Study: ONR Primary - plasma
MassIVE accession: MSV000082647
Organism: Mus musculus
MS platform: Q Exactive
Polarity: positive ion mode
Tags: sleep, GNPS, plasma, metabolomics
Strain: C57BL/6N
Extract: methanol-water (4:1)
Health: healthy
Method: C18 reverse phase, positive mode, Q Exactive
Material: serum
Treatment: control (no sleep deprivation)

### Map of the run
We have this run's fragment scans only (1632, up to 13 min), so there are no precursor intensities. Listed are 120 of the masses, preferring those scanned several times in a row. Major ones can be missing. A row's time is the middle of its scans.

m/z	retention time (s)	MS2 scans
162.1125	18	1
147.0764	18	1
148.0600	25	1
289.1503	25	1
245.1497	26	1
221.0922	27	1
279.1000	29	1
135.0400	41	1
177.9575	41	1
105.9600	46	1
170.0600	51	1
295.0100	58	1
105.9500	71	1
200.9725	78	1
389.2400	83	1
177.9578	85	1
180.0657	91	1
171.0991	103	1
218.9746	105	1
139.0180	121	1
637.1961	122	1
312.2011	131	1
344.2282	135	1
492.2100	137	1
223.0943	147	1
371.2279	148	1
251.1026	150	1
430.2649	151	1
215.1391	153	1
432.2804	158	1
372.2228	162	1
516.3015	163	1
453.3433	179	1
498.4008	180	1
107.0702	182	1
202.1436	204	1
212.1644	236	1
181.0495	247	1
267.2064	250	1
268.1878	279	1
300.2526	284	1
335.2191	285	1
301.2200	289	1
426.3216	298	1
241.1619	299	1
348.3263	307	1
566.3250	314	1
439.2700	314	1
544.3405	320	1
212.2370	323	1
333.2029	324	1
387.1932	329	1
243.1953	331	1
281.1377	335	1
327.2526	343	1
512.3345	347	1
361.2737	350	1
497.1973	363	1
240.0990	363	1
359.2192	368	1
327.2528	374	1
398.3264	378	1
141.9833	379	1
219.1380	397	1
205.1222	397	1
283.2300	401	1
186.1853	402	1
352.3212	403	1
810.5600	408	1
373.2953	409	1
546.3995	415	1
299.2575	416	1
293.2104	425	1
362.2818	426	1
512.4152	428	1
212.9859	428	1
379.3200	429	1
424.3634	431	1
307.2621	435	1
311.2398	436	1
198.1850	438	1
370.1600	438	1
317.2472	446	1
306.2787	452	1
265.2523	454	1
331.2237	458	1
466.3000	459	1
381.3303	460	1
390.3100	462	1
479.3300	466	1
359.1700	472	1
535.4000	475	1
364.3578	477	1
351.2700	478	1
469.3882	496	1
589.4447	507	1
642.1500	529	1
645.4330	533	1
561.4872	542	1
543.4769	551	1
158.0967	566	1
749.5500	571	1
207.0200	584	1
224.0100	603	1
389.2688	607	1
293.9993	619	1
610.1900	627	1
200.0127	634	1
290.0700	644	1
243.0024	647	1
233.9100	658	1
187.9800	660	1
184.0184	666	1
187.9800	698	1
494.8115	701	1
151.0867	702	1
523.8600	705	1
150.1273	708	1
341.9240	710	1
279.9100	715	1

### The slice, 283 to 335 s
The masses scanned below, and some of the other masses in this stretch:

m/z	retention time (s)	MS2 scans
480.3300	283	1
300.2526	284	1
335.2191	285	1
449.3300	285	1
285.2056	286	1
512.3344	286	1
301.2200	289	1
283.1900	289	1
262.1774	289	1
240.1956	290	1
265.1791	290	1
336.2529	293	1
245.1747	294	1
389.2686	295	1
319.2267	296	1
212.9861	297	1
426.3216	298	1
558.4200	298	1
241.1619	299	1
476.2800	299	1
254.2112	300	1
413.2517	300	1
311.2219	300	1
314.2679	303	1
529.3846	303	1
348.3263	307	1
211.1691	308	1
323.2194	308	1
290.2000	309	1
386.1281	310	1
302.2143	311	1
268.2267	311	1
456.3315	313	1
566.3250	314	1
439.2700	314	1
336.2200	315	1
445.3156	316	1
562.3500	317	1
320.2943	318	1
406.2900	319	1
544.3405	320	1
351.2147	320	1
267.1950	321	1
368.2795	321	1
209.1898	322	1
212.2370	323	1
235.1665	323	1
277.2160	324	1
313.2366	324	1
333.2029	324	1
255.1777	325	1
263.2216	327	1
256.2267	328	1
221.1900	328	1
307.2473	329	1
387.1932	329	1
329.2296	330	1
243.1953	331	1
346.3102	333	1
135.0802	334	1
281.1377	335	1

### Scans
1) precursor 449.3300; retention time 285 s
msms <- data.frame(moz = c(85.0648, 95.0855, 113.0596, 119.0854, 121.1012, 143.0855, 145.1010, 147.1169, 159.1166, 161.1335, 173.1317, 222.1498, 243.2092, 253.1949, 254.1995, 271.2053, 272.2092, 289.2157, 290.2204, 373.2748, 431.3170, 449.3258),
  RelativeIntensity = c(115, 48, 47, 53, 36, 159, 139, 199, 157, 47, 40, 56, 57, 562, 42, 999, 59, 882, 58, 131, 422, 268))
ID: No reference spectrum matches. No confident formula. Low-mass fragments fit 159.1166 C12H15+, 147.1169 C11H15+, 145.1010 C11H13+, 143.0855 C11H11+, 119.0854 C9H11+, 85.0648 C5H9O+.

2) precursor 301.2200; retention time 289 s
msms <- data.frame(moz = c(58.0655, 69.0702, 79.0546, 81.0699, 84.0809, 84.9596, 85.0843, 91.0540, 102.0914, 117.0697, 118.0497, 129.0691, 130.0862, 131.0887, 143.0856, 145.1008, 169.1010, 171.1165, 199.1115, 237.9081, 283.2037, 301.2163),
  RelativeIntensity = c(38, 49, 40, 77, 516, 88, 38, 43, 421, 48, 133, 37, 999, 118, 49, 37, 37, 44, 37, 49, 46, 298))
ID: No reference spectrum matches. No confident formula. Low-mass fragments fit 102.0914 C5H12NO+, 84.0809 C5H10N+, 81.0699 C6H9+. Commonly read as 84.0809 (lysine or pipecolate immonium), though other structures fit.

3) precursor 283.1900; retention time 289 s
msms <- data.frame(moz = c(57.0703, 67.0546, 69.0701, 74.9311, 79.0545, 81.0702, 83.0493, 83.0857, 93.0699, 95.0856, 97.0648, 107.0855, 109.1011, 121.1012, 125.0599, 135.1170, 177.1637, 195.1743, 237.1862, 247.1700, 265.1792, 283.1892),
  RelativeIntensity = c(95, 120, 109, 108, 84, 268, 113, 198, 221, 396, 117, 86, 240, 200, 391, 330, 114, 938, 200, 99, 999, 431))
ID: Level 3: related to the [M+H-H2O]+ ion of 5-(6-Methyl-6-hydroxyheptyl)furan-2(5H)-one, CC(C)(O)CCCCCC1C=CC(=O)O1, with +C4H8O2 (+88.0524 Da). Ion formula C16H27O4+. The formula is firmer than the structure.
Fragment ions: 57.0703 C4H9+; 67.0546 C5H7+; 69.0701 C5H9+; 79.0545 C6H7+; 81.0702 C6H9+; 83.0493 C5H7O+; 83.0857 C6H11+; 93.0699 C7H9+; 95.0856 C7H11+; 97.0648 C6H9O+; 107.0855 C8H11+; 109.1011 C8H13+; 121.1012 C9H13+; 125.0599 C7H9O2+; 135.1170 C10H15+; 247.1700 C16H23O2+ loss of 2 H2O; 265.1792 C16H25O3+ loss of H2O; 283.1892 C16H27O4+ (precursor)

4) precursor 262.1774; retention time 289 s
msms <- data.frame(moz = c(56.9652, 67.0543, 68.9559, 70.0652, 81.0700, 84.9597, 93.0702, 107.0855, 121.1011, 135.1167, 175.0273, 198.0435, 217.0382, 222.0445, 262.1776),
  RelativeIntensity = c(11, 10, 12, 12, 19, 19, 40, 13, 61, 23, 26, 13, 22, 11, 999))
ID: Composition C14H25NNaO2+; not identified further. This ion alone may not settle the call.
Fragment ions: 67.0543 C5H7+; 70.0652 C4H8N+; 81.0700 C6H9+; 93.0702 C7H9+; 107.0855 C8H11+; 121.1011 C9H13+; 135.1167 C10H15+; 262.1776 C14H25NNaO2+ (precursor)

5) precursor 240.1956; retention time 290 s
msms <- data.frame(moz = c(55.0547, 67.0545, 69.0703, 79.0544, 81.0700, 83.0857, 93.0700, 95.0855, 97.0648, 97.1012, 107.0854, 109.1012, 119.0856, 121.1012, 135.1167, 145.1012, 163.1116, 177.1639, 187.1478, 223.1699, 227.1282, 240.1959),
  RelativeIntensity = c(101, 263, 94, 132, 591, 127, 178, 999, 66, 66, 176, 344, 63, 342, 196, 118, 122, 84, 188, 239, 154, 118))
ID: Composition C14H26NO2+; not identified further.
Fragment ions: 55.0547 C4H7+; 67.0545 C5H7+; 69.0703 C5H9+; 79.0544 C6H7+; 81.0700 C6H9+; 83.0857 C6H11+; 93.0700 C7H9+; 95.0855 C7H11+; 97.0648 C6H9O+; 97.1012 C7H13+; 107.0854 C8H11+; 109.1012 C8H13+; 119.0856 C9H11+; 121.1012 C9H13+; 135.1167 C10H15+; 145.1012 C11H13+; 163.1116 C11H15O+; 177.1639 C13H21+ loss of CH5NO2; 187.1478 C14H19+ loss of 2 H2O + NH3; 223.1699 C14H23O2+ loss of NH3; 240.1959 C14H26NO2+ (precursor)

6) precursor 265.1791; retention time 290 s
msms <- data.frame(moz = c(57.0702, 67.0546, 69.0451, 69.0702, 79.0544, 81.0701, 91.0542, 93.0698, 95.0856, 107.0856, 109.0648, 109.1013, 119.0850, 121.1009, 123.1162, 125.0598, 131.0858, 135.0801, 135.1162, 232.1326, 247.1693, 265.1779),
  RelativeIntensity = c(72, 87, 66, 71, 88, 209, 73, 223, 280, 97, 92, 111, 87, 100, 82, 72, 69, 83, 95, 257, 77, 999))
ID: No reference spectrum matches. No confident formula. Neutral losses: H2O to 247.1693. Low-mass fragments fit 135.1162 C10H15+, 131.0858 C10H11+, 125.0598 C7H9O2+, 123.1162 C9H15+, 121.1009 C9H13+, 119.0850 C9H11+, 109.1013 C8H13+, 109.0648 C7H9O+, 107.0856 C8H11+, 95.0856 C7H11+, 93.0698 C7H9+, 91.0542 C7H7+, 81.0701 C6H9+, 79.0544 C6H7+, 69.0702 C5H9+, 67.0546 C5H7+, 57.0702 C4H9+. Commonly read as 91.0542 (benzyl or tropylium), though other structures fit.

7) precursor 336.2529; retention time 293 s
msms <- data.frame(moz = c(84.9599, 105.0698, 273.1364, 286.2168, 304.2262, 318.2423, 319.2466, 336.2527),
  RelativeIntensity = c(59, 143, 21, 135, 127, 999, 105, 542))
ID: Likely formula C20H33NO3 ([M+H]+, ion C20H34NO3+).
Fragment ions: 105.0698 C8H9+; 286.2168 C19H28NO+; 304.2262 C19H30NO2+ loss of CH4O; 318.2423 C20H32NO2+ loss of H2O; 336.2527 C20H34NO3+ (precursor)

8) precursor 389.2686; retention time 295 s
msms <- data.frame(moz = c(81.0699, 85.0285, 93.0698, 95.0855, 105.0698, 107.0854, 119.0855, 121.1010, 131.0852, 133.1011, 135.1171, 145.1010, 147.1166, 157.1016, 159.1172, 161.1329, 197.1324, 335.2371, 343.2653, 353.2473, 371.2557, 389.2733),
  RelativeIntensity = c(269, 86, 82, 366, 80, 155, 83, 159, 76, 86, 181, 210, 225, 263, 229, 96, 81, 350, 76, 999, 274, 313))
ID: Likely formula C24H40O6 ([M+H-2H2O]+, ion C24H37O4+). Likely class: Steroids and steroid derivatives.
Ranked candidates: 3beta,7alpha,12alpha-Trihydroxychol-5-en-24-oic Acid, CC(CCC(=O)O)C1CCC2C3C(O)C=C4CC(O)CCC4(C)C3CC(O)C12C as [M+H-H2O]+, p=0.11; CC(CCC(=O)O)C1CCC2C3C(O)C(O)C4CC(O)CCC4(C)C3CC(O)C12C as [M+H-2H2O]+, p=0.05; CC(CCC(=O)O)C1CCC2C3C(=O)C(O)C4CC(O)CCC4(C)C3CCC12C as [M+H-H2O]+, p=0.04; something else, p=0.80
Fragment ions: 81.0699 C6H9+; 85.0285 C4H5O2+; 93.0698 C7H9+; 95.0855 C7H11+; 105.0698 C8H9+; 107.0854 C8H11+; 119.0855 C9H11+; 121.1010 C9H13+; 131.0852 C10H11+; 133.1011 C10H13+; 135.1171 C10H15+; 145.1010 C11H13+; 147.1166 C11H15+; 157.1016 C12H13+; 159.1172 C12H15+; 161.1329 C12H17+; 197.1324 C15H17+; 335.2371 C24H31O+ loss of 3 H2O; 353.2473 C24H33O2+ loss of 2 H2O; 389.2733 C24H37O4+ (precursor)

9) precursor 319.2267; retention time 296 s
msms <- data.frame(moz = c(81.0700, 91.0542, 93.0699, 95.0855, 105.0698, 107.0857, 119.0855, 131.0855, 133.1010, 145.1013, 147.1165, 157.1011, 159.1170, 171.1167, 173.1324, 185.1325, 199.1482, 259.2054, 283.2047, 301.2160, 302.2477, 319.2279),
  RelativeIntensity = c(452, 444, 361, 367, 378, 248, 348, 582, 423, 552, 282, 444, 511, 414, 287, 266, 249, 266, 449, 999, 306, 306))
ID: Composition C20H31O3+; not identified further.
Fragment ions: 81.0700 C6H9+; 91.0542 C7H7+; 93.0699 C7H9+; 95.0855 C7H11+; 105.0698 C8H9+; 107.0857 C8H11+; 119.0855 C9H11+; 131.0855 C10H11+; 133.1010 C10H13+; 145.1013 C11H13+; 147.1165 C11H15+; 157.1011 C12H13+; 159.1170 C12H15+; 171.1167 C13H15+; 173.1324 C13H17+; 185.1325 C14H17+; 199.1482 C15H19+; 259.2054 C18H27O+ loss of C2H4O2; 283.2047 C20H27O+ loss of 2 H2O; 301.2160 C20H29O2+ loss of H2O; 319.2279 C20H31O3+ (precursor)

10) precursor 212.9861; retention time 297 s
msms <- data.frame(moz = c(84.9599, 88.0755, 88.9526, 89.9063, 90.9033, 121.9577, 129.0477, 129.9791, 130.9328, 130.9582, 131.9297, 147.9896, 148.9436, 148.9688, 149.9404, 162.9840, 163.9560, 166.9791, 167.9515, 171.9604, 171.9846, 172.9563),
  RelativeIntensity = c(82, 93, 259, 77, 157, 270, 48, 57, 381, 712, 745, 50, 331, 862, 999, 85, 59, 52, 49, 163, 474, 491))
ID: Reads as inorganic or metal-containing ion.

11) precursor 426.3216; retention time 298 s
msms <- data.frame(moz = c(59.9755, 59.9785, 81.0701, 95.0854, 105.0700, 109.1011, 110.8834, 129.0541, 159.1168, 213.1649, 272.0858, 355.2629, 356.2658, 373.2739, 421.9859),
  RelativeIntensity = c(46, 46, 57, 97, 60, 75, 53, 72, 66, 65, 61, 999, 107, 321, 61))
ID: [M+NH4]+ of C24H40O5: cholic acid, CC(CCC(=O)O)C1CCC2C3C(O)CC4CC(O)CCC4(C)C3CC(O)C12C, or an isomer much like it. Likely class: Steroids and steroid derivatives.
Ranked candidates for C24H40O5 [M+NH4]+: cholic acid, CC(CCC(=O)O)C1CCC2C3C(O)CC4CC(O)CCC4(C)C3CC(O)C12C, p=0.23; CC(CCC(=O)O)C1C(O)CC2C3C(O)CC4CCCCC4(C)C3CC(O)C21C, p=0.06; avicholic acid, CC(CCC(=O)O)C1C(O)CC2C3C(O)CC4CC(O)CCC4(C)C3CCC21C, p=0.05; 1,3,12-Trihydroxycholan-24-oic acid, CC(CCC(=O)O)C1CCC2C3CCC4CC(O)CC(O)C4(C)C3CC(O)C12C, p=0.04; 3alpha,12alpha,15alpha-Trihydroxy-5beta-cholan-24-oic Acid, CC(CCC(=O)O)C1CC(O)C2C3CCC4CC(O)CCC4(C)C3CC(O)C12C, p=0.03; something else, p=0.59
Fragment ions: 81.0701 C6H9+; 95.0854 C7H11+; 105.0700 C8H9+; 109.1011 C8H13+; 129.0541 C6H9O3+; 159.1168 C12H15+; 355.2629 C24H35O2+; 373.2739 C24H37O3+ loss of 2 H2O + NH3

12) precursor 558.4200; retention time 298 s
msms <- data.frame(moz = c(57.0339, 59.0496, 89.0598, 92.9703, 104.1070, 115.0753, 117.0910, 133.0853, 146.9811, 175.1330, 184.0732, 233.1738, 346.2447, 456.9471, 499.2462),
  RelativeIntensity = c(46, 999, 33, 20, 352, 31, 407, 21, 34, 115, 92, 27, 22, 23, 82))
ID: Composition C27H60NO10+; not identified further. Likely class: Organooxygen compounds.
Fragment ions: 57.0339 C3H5O+; 59.0496 C3H7O+; 117.0910 C6H13O2+; 175.1330 C9H19O3+

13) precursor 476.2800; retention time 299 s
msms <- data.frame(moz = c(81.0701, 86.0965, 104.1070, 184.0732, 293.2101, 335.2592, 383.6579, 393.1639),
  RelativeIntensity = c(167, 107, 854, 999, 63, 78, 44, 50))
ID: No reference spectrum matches. Tentative formulas, best first: C30H38NO4+ 0.75. The first would be C30H37NO4 as [M+H]+. If C30H38NO4+: peaks explained: 293.2101 C18H29O3+, 104.1070 C5H14NO+, 86.0965 C5H12N+, 81.0701 C6H9+.

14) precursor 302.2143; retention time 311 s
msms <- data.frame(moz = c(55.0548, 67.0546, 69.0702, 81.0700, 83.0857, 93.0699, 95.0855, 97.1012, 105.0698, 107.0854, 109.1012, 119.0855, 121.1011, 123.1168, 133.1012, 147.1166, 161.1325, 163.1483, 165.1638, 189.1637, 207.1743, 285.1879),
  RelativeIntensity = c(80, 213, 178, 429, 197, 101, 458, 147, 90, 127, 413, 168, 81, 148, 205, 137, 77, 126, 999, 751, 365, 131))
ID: Tentative composition C16H32NO2S+.
Fragment ions: 55.0548 C4H7+; 67.0546 C5H7+; 69.0702 C5H9+; 81.0700 C6H9+; 83.0857 C6H11+; 93.0699 C7H9+; 95.0855 C7H11+; 97.1012 C7H13+; 105.0698 C8H9+; 107.0854 C8H11+; 109.1012 C8H13+; 119.0855 C9H11+; 121.1011 C9H13+; 123.1168 C9H15+; 133.1012 C10H13+; 147.1166 C11H15+; 161.1325 C12H17+; 163.1483 C12H19+; 165.1638 C12H21+; 189.1637 C14H21+; 207.1743 C14H23O+; 285.1879 C16H29O2S+ loss of NH3

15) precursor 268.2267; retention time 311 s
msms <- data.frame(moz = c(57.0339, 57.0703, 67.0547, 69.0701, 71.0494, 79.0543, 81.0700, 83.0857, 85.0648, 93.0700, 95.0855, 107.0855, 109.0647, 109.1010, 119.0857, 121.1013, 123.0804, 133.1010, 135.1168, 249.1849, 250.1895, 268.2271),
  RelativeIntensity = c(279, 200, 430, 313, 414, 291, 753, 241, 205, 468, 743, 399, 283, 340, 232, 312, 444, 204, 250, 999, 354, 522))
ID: Likely formula C16H26O2 ([M+NH4]+, ion C16H30NO2+).
Fragment ions: 57.0339 C3H5O+; 57.0703 C4H9+; 67.0547 C5H7+; 69.0701 C5H9+; 71.0494 C4H7O+; 79.0543 C6H7+; 81.0700 C6H9+; 83.0857 C6H11+; 85.0648 C5H9O+; 93.0700 C7H9+; 95.0855 C7H11+; 107.0855 C8H11+; 109.0647 C7H9O+; 109.1010 C8H13+; 119.0857 C9H11+; 121.1013 C9H13+; 123.0804 C8H11O+; 133.1010 C10H13+; 135.1168 C10H15+; 268.2271 C16H30NO2+ (precursor)

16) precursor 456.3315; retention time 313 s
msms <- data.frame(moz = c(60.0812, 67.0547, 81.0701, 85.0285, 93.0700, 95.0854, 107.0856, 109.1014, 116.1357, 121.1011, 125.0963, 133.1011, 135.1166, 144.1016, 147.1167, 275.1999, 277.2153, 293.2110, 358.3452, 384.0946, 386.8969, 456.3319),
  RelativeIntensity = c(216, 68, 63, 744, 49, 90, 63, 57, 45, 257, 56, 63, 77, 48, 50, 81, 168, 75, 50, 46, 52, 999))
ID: Fragments are those of a acylcarnitine. Mass fits CAR 18:2;O2, C25H45NO6, as [M+H]+. Only the carbons, unsaturation and extra oxygens of the chain are known.
Fragment ions: 60.0812 C3H10N+; 67.0547 C5H7+; 81.0701 C6H9+; 85.0285 C4H5O2+; 93.0700 C7H9+; 95.0854 C7H11+; 107.0856 C8H11+; 109.1014 C8H13+; 121.1011 C9H13+; 125.0963 C8H13O+; 133.1011 C10H13+; 135.1166 C10H15+; 144.1016 C7H14NO2+; 147.1167 C11H15+; 277.2153 C18H29O2+; 293.2110 C18H29O3+; 456.3319 C25H46NO6+ (precursor)

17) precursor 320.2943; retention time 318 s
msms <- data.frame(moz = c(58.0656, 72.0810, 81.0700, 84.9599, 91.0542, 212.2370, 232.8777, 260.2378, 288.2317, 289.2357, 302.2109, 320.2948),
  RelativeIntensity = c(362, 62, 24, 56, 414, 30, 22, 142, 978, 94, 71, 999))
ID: Tentative composition C21H38NO+.

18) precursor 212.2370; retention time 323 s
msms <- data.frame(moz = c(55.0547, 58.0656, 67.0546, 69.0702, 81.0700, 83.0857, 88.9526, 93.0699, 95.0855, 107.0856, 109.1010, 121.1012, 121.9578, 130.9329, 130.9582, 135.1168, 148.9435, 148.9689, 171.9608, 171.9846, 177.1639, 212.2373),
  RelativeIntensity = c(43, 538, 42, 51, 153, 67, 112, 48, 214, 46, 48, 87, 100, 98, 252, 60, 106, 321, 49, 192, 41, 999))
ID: Composition C14H30N+; not identified further.

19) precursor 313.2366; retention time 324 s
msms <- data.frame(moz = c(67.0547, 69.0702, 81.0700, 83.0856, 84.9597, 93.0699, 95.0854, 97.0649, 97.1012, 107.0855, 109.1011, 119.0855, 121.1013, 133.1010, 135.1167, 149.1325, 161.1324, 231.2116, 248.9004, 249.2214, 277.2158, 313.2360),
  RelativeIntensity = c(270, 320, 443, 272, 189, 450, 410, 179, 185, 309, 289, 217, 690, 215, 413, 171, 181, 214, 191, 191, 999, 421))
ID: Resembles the [M+H-H2O]+ spectrum of FA 18:2;O3 (m/z 311.2217); the precursor differs by +H2. That gives C18H33O4+. Treat the relationship as a lead only.
Fragment ions: 67.0547 C5H7+; 69.0702 C5H9+; 81.0700 C6H9+; 83.0856 C6H11+; 93.0699 C7H9+; 95.0854 C7H11+; 97.0649 C6H9O+; 97.1012 C7H13+; 107.0855 C8H11+; 109.1011 C8H13+; 119.0855 C9H11+; 121.1013 C9H13+; 133.1010 C10H13+; 135.1167 C10H15+; 149.1325 C11H17+; 161.1324 C12H17+; 231.2116 C17H27+; 277.2158 C18H29O2+ loss of 2 H2O; 313.2360 C18H33O4+ (precursor)

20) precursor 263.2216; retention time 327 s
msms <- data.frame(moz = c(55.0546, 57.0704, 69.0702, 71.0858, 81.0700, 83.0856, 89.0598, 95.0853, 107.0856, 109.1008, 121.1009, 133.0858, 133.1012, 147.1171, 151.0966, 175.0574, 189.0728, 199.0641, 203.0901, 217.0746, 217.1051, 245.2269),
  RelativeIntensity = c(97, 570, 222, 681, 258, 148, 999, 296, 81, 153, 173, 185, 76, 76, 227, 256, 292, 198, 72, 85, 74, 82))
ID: Likely formula C14H30O4 ([M+H]+, ion C14H31O4+).
Fragment ions: 55.0546 C4H7+; 57.0704 C4H9+; 69.0702 C5H9+; 71.0858 C5H11+; 81.0700 C6H9+; 83.0856 C6H11+; 95.0853 C7H11+; 107.0856 C8H11+; 109.1008 C8H13+; 121.1009 C9H13+; 133.1012 C10H13+; 147.1171 C11H15+; 151.0966 C6H15O4+

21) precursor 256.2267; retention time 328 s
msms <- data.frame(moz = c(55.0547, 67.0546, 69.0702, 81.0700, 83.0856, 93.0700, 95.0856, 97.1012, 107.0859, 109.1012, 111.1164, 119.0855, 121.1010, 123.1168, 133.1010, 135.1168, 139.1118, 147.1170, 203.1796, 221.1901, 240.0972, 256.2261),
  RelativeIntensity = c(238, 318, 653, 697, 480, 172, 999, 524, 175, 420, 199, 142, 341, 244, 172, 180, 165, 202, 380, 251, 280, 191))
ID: Composition C15H30NO2+; not identified further.
Fragment ions: 55.0547 C4H7+; 67.0546 C5H7+; 69.0702 C5H9+; 81.0700 C6H9+; 83.0856 C6H11+; 93.0700 C7H9+; 95.0856 C7H11+; 97.1012 C7H13+; 107.0859 C8H11+; 109.1012 C8H13+; 111.1164 C8H15+; 119.0855 C9H11+; 121.1010 C9H13+; 123.1168 C9H15+; 133.1010 C10H13+; 135.1168 C10H15+; 139.1118 C9H15O+; 203.1796 C15H23+ loss of 2 H2O + NH3; 221.1901 C15H25O+ loss of H2O + NH3; 256.2261 C15H30NO2+ (precursor)

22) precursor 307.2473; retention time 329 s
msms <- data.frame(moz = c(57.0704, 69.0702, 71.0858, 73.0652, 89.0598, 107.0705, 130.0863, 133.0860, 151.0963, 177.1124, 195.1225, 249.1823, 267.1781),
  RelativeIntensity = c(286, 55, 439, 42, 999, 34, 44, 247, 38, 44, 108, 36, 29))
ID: Likely CCCCCCCCOCCOCCOCCOCCO (C16H34O5, [M+H]+).
Ranked candidates for C16H34O5 [M+H]+: CCCCCCCCOCCOCCOCCOCCO, p=0.82; something else, p=0.18
Fragment ions: 57.0704 C4H9+ (*CCCC); 69.0702 C5H9+; 71.0858 C5H11+ (*CCCCC); 73.0652 C4H9O+; 89.0598 C4H9O2+ (*CCOCCO); 133.0860 C6H13O3+ (*CCOCCOCCO); 177.1124 C8H17O4+ (*CCOCCOCCOCCO); 195.1225 C8H19O5+ (*OCCOCCOCCOCCO)

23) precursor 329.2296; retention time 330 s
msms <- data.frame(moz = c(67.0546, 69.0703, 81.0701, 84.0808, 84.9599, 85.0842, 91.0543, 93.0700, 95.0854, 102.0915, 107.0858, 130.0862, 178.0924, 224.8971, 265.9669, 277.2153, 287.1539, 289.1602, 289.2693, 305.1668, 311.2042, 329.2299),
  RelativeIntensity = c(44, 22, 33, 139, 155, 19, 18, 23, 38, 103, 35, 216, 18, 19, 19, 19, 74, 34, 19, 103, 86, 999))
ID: Comes out with scan 22, and together they fit one molecule, C16H34O5, as [M+H]+ there and [M+Na]+ here. Going by this scan only: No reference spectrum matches. No confident formula. Low-mass fragments fit 107.0858 C8H11+, 102.0915 C5H12NO+, 95.0854 C7H11+, 93.0700 C7H9+, 91.0543 C7H7+, 84.0808 C5H10N+, 81.0701 C6H9+, 69.0703 C5H9+, 67.0546 C5H7+. Commonly read as 84.0808 (lysine or pipecolate immonium), though other structures fit.

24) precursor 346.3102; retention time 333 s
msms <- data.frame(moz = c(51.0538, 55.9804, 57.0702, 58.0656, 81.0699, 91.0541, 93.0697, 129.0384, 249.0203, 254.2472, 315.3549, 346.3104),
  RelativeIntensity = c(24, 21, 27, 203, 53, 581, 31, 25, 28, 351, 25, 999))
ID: Tentatively CC(=O)CCCCCCCCCCCC[N+](C)(C)Cc1ccccc1 or a related isomer (C23H40NO, [M]+). Likely class: Benzene and substituted derivatives.
Fragment ions: 57.0702 C4H9+; 58.0656 C3H8N+; 81.0699 C6H9+; 91.0541 C7H7+; 93.0697 C7H9+; 254.2472 C16H32NO+ loss of C7H8; 346.3104 C23H40NO+ (precursor)

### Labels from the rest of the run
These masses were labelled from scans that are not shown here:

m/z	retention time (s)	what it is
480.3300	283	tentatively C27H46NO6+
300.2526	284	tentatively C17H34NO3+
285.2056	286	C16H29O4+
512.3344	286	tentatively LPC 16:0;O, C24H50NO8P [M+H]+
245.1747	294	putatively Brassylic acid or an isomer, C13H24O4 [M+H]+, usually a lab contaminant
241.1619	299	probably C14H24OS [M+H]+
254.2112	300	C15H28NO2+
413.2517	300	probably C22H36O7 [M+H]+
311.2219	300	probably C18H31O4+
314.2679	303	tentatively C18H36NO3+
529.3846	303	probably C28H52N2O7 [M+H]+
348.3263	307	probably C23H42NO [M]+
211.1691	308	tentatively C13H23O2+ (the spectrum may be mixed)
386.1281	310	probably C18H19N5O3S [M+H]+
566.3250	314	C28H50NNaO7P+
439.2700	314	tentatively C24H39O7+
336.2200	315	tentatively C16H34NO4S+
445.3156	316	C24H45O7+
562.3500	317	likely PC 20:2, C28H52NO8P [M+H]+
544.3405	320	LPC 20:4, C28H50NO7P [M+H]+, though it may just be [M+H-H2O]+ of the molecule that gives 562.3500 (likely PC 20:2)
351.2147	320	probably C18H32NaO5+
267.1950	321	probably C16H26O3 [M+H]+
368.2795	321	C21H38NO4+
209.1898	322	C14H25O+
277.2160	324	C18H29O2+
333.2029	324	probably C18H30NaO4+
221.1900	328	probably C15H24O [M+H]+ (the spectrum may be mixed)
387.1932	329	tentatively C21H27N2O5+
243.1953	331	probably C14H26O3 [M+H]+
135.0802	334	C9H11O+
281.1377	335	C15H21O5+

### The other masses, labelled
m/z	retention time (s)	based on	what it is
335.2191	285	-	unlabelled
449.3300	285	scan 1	unlabelled
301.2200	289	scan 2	unlabelled
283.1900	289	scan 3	C16H27O4+
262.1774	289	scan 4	probably C14H25NNaO2+
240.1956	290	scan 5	C14H26NO2+
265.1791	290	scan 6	unlabelled
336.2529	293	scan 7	probably C20H33NO3 [M+H]+
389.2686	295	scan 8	probably C24H40O6 [M+H-2H2O]+
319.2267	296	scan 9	C20H31O3+
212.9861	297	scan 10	probably an inorganic or metal-containing ion
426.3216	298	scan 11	cholic acid or an isomer, C24H40O5 [M+NH4]+
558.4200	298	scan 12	C27H60NO10+
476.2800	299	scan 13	unlabelled
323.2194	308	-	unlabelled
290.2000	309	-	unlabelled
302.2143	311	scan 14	tentatively C16H32NO2S+
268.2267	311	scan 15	probably C16H26O2 [M+NH4]+
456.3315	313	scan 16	CAR 18:2;O2, C25H45NO6 [M+H]+
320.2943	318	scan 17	tentatively C21H38NO+
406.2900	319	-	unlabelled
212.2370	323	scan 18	probably C14H30N+
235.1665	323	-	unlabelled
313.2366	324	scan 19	C18H33O4+
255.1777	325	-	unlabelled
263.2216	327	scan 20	probably C14H30O4 [M+H]+
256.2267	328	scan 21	C15H30NO2+
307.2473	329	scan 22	likely CCCCCCCCOCCOCCOCCOCCO, C16H34O5 [M+H]+, usually a lab contaminant
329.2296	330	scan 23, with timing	probably [M+Na]+ of the molecule that gives 307.2473 (likely CCCCCCCCOCCOCCOCCOCCO), usually a lab contaminant
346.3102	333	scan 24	tentatively CC(=O)CCCCCCCCCCCC[N+](C)(C)Cc1ccccc1 or an isomer, C23H40NO [M]+, usually a lab contaminant

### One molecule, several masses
- At 329 s, 2 masses probably come from one molecule, likely CCCCCCCCOCCOCCOCCOCCO (C16H34O5), usually a lab contaminant: 307.2473 [M+H]+ and 329.2296 [M+Na]+.